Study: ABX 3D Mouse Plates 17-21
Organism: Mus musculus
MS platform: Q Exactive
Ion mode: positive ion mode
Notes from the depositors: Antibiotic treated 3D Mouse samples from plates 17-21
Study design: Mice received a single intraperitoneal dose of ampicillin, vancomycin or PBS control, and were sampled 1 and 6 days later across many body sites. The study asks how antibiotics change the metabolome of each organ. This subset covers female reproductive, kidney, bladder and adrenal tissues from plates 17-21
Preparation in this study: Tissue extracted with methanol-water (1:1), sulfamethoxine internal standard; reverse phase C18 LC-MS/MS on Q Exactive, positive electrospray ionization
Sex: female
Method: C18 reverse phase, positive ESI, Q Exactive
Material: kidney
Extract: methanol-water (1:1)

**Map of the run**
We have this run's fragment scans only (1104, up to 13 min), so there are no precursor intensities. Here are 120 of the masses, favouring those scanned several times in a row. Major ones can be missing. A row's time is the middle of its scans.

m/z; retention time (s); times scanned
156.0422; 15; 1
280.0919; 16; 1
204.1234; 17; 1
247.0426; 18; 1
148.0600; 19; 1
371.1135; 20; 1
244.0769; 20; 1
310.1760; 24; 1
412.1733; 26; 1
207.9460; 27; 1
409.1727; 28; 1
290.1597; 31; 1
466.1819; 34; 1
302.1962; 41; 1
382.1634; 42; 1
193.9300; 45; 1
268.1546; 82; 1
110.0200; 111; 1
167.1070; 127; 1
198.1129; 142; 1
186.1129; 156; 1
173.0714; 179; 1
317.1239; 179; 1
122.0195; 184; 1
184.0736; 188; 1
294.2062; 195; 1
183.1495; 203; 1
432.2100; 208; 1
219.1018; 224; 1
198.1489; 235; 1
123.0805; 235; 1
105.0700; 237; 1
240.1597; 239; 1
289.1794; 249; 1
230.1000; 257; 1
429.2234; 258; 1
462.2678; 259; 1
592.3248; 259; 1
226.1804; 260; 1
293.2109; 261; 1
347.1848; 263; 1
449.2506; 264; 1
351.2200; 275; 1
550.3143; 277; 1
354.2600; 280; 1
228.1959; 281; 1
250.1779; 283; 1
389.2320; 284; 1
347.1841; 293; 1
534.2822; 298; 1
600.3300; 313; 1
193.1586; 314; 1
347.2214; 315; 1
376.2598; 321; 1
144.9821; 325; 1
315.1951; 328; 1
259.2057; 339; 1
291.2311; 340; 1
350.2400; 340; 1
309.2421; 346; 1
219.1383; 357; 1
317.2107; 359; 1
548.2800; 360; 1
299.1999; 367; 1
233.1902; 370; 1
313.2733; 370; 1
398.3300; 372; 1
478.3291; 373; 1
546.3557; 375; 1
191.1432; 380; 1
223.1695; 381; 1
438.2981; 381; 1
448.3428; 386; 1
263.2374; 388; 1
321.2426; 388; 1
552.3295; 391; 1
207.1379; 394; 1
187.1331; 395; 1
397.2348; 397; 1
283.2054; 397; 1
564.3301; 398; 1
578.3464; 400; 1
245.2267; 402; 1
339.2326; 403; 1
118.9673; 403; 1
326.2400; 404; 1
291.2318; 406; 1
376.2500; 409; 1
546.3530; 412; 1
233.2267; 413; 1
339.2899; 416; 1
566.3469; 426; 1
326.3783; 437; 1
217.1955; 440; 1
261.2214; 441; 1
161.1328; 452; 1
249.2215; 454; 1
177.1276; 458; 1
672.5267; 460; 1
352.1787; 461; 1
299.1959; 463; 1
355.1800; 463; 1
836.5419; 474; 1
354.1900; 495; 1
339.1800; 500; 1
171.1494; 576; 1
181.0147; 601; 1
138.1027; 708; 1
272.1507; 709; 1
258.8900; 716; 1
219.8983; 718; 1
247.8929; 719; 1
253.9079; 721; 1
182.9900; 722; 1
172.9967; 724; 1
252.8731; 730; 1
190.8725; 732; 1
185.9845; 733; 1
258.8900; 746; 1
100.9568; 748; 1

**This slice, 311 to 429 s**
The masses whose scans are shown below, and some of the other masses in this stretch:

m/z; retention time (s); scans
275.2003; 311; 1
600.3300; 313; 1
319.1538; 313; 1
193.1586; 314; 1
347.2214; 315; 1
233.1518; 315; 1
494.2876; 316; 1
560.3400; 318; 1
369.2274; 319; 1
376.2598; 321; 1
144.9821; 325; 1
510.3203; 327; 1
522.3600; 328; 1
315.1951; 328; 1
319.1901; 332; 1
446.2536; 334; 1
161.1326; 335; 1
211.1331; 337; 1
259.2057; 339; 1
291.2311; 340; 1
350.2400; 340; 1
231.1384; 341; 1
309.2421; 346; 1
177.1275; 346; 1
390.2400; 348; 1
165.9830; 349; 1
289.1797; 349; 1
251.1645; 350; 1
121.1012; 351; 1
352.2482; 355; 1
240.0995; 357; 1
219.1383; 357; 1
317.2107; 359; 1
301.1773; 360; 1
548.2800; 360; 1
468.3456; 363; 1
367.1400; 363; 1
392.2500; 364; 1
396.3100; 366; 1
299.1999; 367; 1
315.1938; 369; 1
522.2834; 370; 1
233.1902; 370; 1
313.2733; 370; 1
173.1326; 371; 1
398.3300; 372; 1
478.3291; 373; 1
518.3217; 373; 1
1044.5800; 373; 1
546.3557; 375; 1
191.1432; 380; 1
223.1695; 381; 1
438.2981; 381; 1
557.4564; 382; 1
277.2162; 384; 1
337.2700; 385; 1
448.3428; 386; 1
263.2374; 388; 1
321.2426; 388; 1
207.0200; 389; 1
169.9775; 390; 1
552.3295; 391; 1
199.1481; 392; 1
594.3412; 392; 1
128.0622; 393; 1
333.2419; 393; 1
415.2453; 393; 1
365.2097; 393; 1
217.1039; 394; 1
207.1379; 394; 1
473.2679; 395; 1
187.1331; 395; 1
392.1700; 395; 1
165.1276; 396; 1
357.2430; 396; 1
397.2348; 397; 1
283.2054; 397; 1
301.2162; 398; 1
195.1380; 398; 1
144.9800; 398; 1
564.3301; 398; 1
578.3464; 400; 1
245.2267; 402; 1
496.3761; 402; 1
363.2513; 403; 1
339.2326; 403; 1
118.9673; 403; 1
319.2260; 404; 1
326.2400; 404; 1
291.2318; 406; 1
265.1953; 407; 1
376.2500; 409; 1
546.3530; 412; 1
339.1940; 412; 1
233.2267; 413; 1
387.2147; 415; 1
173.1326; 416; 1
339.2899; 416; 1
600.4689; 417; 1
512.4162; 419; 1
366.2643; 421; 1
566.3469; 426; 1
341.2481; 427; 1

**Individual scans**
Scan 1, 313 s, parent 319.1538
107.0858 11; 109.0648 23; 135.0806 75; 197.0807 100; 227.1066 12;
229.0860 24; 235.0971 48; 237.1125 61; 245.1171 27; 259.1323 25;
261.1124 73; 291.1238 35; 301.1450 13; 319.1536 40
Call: Peaks explained: 261.1124 C15H17O4+, 237.1125 C13H17O4+, 197.0807 C10H13O4+, 135.0806 C9H11O+. Likely formula C18H22O5 ([M+H]+, ion C18H23O5+). (p = 0.75)

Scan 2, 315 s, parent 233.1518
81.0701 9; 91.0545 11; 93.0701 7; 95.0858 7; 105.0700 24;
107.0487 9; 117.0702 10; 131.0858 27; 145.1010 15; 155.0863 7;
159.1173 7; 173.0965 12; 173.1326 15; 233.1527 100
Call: Likely formula C13H22O2 ([M+Na]+, ion C13H22NaO2+). Another ion of the same compound would help confirm this. (p = 0.70)

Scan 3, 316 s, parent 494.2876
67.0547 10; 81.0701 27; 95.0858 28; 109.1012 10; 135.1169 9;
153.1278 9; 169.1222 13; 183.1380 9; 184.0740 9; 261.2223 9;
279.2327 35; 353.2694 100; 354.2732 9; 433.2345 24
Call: Fragments: 353.2694 C21H37O4+, 279.2327 C18H31O2+, 95.0858 C7H11+, 81.0701 C6H9+. The ion is C23H45NO8P+. (p = 0.99) Class: Glycerophospholipids.

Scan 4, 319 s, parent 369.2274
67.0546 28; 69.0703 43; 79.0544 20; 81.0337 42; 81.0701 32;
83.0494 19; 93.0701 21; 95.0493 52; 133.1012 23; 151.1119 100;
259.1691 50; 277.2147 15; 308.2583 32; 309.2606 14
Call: Peaks explained: 151.1119 C10H15O+, 95.0493 C6H7O+. Best ion formula, uncertain: C20H33O6+. (p = 0.83)

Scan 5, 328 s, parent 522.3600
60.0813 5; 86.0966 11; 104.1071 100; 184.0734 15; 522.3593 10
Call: Formula candidates: C33H48NO4+, score 0.11. Low-mass fragments fit 104.1071 C5H14NO+, 86.0966 C5H12N+.

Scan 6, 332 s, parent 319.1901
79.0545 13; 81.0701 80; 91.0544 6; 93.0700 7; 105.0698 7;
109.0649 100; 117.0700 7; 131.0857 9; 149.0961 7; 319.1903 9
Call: Assigned ions: 131.0857 C10H11+, 109.0649 C7H9O+, 81.0701 C6H9+, 79.0545 C6H7+. The ion is C19H27O4+. (p = 0.99)

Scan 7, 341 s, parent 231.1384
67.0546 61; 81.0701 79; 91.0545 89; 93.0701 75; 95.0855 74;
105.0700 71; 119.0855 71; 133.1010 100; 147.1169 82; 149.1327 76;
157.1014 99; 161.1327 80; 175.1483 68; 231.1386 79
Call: The ion is C15H19O2+. Possibly formed in the source. (p = 0.96)

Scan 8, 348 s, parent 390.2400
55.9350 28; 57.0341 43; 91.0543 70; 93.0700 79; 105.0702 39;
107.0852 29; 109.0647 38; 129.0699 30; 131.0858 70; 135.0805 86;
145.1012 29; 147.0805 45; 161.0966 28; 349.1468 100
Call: Low-mass fragments fit 135.0805 C9H11O+, 131.0858 C10H11+, 93.0700 C7H9+, 91.0543 C7H7+, 57.0341 C3H5O+.

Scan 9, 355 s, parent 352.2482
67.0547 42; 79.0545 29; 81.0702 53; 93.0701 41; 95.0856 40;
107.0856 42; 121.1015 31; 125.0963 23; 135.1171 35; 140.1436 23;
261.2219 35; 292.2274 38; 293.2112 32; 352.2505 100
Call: Assigned ions: 107.0856 C8H11+, 81.0702 C6H9+. The ion is C20H34NO4+. (p = 1.00)

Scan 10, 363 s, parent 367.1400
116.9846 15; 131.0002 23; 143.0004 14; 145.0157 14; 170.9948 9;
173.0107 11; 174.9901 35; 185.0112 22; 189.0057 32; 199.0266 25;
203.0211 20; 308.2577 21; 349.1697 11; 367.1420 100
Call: Not annotated.

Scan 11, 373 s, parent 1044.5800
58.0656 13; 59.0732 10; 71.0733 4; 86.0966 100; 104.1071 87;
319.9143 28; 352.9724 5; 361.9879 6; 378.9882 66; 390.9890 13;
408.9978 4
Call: Low-mass fragments fit 104.1071 C5H14NO+, 86.0966 C5H12N+, 58.0656 C3H8N+.

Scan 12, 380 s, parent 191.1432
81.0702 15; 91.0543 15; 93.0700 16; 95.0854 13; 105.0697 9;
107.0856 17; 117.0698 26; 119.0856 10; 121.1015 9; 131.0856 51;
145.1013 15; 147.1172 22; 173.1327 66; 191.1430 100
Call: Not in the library, but it fragments like b-Caryophyllene oxide (C=C1CCC2OC2(C)CCC2C1CC2(C)C) offset by -30.0470 = -C2H6. So [M+H]+ of C13H18O. Treat the relationship as a lead only.

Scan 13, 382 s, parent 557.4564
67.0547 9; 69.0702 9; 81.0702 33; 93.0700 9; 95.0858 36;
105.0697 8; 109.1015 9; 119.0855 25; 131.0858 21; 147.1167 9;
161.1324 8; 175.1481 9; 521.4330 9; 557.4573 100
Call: Fragment formulas: 119.0855 C9H11+, 95.0858 C7H11+, 81.0702 C6H9+. Best ion formula, uncertain: C36H61O4+. (p = 0.70)

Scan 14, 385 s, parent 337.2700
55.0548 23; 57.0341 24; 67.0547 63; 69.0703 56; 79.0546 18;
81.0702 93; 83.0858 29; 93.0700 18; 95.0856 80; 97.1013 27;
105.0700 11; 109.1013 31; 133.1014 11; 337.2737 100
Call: Formula candidates: C16H37N2O5+, score 0.14. Low-mass fragments fit 109.1013 C8H13+, 95.0856 C7H11+, 81.0702 C6H9+, 69.0703 C5H9+, 67.0547 C5H7+.

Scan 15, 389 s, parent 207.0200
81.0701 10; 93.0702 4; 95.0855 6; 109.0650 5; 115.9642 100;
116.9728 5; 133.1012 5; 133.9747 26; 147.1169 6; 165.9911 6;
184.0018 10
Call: Reads as inorganic or metal-containing ion. A better scan would help confirm this. (p = 0.78)

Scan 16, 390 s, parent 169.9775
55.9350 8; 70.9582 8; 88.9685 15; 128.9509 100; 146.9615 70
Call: Reads as inorganic or metal-containing ion. (p = 0.80)

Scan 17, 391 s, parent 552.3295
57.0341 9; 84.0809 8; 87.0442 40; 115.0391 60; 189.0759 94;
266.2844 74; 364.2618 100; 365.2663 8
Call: Fragments: 364.2618 C18H39NO4P+, 266.2844 C18H36N+, 189.0759 C8H13O5+. Best ion formula, uncertain: C26H51NO9P+. (p = 0.58)

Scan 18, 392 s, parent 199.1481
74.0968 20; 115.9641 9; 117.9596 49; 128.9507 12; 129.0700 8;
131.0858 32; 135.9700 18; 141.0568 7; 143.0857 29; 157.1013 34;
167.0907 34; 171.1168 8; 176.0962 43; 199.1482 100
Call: The ion is C15H19+. A better scan would help confirm this.

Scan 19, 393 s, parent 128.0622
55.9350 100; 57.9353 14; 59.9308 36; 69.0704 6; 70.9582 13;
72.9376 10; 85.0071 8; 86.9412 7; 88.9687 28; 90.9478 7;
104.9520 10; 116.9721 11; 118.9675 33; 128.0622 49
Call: No annotation.

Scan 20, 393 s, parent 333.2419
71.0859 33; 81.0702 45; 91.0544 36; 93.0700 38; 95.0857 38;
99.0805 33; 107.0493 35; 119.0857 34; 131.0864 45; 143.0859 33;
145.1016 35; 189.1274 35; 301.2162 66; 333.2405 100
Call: Precursor loses CH4O to 301.2162. Low-mass fragments fit 145.1016 C11H13+, 95.0857 C7H11+, 93.0700 C7H9+, 91.0544 C7H7+, 81.0702 C6H9+.

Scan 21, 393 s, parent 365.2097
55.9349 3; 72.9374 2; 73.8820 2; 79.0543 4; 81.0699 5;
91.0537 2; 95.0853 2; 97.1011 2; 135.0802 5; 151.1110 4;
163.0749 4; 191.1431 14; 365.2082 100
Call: Best ion formula, uncertain: C22H30NaO3+. A better scan would help confirm this. (p = 0.70).
Structure candidates for C22H30O3 [M+Na]+, most likely first: megestrol, CC(=O)C1(O)CCC2C3C=C(C)C4=CC(=O)CCC4(C)C3CCC21C (21%); other (79%)

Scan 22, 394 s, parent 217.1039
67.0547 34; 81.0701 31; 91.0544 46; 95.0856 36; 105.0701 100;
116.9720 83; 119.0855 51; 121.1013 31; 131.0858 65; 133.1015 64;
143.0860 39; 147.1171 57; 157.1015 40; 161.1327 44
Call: Best ion formula, uncertain: C8H18NaO5+. This spectrum alone may not be enough to confirm it.

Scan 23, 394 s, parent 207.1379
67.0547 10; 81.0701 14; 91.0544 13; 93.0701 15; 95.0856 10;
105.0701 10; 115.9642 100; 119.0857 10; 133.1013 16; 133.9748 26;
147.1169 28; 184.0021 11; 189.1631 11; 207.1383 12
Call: Assigned ions: 147.1169 C11H15+, 133.1013 C10H13+, 93.0701 C7H9+, 91.0544 C7H7+, 81.0701 C6H9+, 67.0547 C5H7+. Best ion formula, uncertain: C13H19O2+. Much of the strong signal is not assigned to this ion.

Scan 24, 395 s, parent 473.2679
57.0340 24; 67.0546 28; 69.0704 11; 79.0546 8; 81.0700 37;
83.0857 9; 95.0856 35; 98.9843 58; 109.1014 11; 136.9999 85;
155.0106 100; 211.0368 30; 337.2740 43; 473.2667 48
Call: Low-mass fragments fit 95.0856 C7H11+, 81.0700 C6H9+, 69.0704 C5H9+, 67.0546 C5H7+, 57.0340 C3H5O+.

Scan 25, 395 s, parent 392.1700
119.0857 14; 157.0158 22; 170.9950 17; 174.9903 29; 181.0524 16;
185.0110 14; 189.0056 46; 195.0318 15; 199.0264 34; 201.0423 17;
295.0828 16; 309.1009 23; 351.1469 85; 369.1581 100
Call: Low-mass fragments fit 119.0857 C9H11+.

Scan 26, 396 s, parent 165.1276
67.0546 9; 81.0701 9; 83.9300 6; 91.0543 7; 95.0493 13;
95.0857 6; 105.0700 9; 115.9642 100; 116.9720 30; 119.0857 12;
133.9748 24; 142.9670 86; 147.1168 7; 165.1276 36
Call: Peaks explained: 147.1168 C11H15+, 119.0857 C9H11+, 105.0700 C8H9+, 95.0493 C6H7O+, 81.0701 C6H9+, 67.0546 C5H7+. Best ion formula, uncertain: C11H17O+. Much of the strong signal is not assigned to this ion.

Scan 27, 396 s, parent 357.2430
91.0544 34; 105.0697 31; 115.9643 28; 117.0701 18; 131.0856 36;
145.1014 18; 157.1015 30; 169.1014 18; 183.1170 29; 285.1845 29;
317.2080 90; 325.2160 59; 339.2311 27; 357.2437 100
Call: Fragments: 325.2160 C22H29O2+, 285.1845 C19H25O2+, 157.1015 C12H13+, 131.0856 C10H11+, 105.0697 C8H9+, 91.0544 C7H7+. The ion is C23H33O3+. (p = 0.99)

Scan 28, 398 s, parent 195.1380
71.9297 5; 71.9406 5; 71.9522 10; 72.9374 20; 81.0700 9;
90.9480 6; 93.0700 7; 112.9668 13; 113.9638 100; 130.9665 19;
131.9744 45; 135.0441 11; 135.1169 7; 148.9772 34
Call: Fragments: 135.1169 C10H15+, 93.0700 C7H9+, 81.0700 C6H9+. Likely formula C12H18O2 ([M+H]+, ion C12H19O2+). Much of the strong signal is not assigned to this ion.

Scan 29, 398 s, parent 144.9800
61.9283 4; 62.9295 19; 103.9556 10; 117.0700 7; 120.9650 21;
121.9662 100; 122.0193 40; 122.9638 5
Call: Reads as inorganic or metal-containing ion. (p = 0.80)

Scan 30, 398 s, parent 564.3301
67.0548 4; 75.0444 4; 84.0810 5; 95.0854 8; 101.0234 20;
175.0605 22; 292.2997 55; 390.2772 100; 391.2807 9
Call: Tentatively the lipid PE 22:2;O (C27H50NO9P, [M+H]+). A better scan would help confirm this. (p = 0.65)

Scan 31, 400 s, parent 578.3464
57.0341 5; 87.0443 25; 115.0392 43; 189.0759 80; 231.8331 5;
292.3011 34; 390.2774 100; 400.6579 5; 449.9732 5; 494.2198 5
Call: Fragments: 390.2774 C20H41NO4P+, 189.0759 C8H13O5+. Best ion formula, uncertain: C28H53NO9P+.

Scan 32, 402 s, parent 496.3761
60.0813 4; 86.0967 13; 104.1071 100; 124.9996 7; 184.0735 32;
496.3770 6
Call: Peaks explained: 184.0735 C5H15NO4P+, 104.1071 C5H14NO+. Likely the lipid LPC O-17:0 (C25H54NO6P, [M+H]+). (p = 0.80)

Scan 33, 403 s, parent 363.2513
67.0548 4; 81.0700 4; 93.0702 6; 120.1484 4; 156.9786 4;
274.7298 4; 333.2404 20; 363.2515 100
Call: Assigned product ions: 333.2404 C19H34NaO3+, 93.0702 C7H9+, 81.0700 C6H9+, 67.0548 C5H7+. Best ion formula, uncertain: C20H36NaO4+. (p = 0.59).
Structure candidates for C20H36O4 [M+Na]+, most likely first: 3-undec-10-enoyloxynonanoic acid, C=CCCCCCCCCC(=O)OC(CCCCCC)CC(=O)O (10%); other (90%)

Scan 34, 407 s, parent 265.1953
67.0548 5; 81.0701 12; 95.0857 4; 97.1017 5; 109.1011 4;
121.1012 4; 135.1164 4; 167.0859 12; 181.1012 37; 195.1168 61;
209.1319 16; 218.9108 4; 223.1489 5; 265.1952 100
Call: Fragment formulas: 195.1168 C15H15+, 181.1012 C14H13+. The ion is C20H25+. (p = 1.00)

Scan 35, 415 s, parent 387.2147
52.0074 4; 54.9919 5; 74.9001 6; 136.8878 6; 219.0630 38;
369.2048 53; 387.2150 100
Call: Fragment formulas: 369.2048 C21H30NaO4+, 219.0630 C10H12NaO4+. The ion is C21H32NaO5+. (p = 0.90).
Structure candidates for C21H32O5 [M+Na]+, most likely first: CC(C)=CCCC(C)=CC1CC(C)(O)C(CC2=C(O)C(O)CCC2=O)O1 (22%); other (78%)

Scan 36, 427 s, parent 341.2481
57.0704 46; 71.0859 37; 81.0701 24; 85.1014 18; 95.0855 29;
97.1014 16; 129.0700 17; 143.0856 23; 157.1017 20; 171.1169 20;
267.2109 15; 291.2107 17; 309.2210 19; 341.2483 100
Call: Peaks explained: 95.0855 C7H11+, 81.0701 C6H9+, 71.0859 C5H11+, 57.0704 C4H9+. Best ion formula, uncertain: C23H33O2+. (p = 0.57)

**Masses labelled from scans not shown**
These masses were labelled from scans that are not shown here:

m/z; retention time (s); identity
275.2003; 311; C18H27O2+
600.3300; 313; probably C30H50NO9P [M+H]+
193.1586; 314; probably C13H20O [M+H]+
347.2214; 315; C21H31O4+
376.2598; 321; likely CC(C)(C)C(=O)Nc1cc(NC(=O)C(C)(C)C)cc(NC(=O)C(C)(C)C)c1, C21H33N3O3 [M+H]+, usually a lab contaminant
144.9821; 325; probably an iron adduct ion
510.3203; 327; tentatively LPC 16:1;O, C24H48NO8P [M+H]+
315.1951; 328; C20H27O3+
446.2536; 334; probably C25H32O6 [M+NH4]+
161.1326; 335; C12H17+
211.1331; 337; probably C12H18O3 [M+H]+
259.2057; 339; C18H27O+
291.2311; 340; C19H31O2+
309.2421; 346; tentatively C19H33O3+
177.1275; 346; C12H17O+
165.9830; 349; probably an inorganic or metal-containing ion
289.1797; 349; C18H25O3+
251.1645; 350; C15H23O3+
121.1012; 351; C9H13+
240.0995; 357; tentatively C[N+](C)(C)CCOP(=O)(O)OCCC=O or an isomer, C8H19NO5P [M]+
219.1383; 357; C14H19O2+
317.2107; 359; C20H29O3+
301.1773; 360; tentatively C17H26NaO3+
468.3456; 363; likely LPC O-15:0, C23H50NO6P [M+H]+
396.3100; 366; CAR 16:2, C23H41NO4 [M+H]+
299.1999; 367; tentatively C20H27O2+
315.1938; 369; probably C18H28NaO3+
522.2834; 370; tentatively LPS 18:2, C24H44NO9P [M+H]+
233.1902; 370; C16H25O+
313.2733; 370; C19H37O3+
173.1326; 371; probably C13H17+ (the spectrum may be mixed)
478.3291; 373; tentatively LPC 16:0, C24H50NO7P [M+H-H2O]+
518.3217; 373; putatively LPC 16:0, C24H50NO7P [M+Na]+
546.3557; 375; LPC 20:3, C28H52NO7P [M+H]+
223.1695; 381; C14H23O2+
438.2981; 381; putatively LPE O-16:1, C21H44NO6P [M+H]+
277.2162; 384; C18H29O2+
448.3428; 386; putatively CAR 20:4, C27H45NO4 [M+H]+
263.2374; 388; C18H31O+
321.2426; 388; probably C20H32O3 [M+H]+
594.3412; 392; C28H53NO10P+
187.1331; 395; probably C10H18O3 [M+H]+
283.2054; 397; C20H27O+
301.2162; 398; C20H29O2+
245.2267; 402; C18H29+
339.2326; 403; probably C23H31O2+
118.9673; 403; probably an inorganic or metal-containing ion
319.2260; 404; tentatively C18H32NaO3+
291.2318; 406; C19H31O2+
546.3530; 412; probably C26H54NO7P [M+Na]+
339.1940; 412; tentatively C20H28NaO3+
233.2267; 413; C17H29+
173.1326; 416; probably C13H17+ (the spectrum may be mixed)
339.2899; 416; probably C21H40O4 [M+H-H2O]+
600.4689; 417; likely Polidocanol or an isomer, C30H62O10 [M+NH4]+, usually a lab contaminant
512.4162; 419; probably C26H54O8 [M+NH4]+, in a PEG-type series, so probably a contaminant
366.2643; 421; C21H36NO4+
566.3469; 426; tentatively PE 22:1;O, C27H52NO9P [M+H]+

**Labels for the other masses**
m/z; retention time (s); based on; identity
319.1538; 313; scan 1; probably C18H22O5 [M+H]+
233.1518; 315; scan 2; probably C13H22O2 [M+Na]+
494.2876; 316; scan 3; C23H45NO8P+
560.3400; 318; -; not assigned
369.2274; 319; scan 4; tentatively C20H33O6+
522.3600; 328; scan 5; not assigned
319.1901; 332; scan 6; C19H27O4+
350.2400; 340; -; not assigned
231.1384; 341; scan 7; probably C15H19O2+
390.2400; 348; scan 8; not assigned
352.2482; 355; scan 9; C20H34NO4+
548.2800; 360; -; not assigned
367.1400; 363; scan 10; not assigned
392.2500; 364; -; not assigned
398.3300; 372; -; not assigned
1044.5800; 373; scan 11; not assigned
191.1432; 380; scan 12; probably C13H18O [M+H]+
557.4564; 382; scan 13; tentatively C36H61O4+
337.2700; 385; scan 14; not assigned
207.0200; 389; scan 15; probably an inorganic or metal-containing ion
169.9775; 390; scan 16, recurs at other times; probably an inorganic or metal-containing ion (perhaps background, or a peak's tail)
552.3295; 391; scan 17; tentatively C26H51NO9P+
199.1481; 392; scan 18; probably C15H19+
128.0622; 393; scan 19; not assigned
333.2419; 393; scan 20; not assigned
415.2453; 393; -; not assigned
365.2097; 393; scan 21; tentatively C22H30NaO3+
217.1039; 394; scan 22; tentatively C8H18NaO5+
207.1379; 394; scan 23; tentatively C13H19O2+ (the spectrum may be mixed)
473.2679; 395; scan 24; not assigned
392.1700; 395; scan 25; not assigned
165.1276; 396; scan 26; tentatively C11H17O+ (the spectrum may be mixed)
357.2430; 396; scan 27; C23H33O3+
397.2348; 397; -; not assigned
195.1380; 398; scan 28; probably C12H18O2 [M+H]+ (the spectrum may be mixed)
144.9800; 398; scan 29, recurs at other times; probably an inorganic or metal-containing ion (perhaps background, or a peak's tail)
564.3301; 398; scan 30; tentatively PE 22:2;O, C27H50NO9P [M+H]+
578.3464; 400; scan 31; tentatively C28H53NO9P+
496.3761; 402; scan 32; likely LPC O-17:0, C25H54NO6P [M+H]+
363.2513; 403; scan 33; tentatively C20H36NaO4+
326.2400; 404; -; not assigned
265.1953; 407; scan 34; C20H25+
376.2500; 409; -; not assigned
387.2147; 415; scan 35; C21H32NaO5+
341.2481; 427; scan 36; tentatively C23H33O2+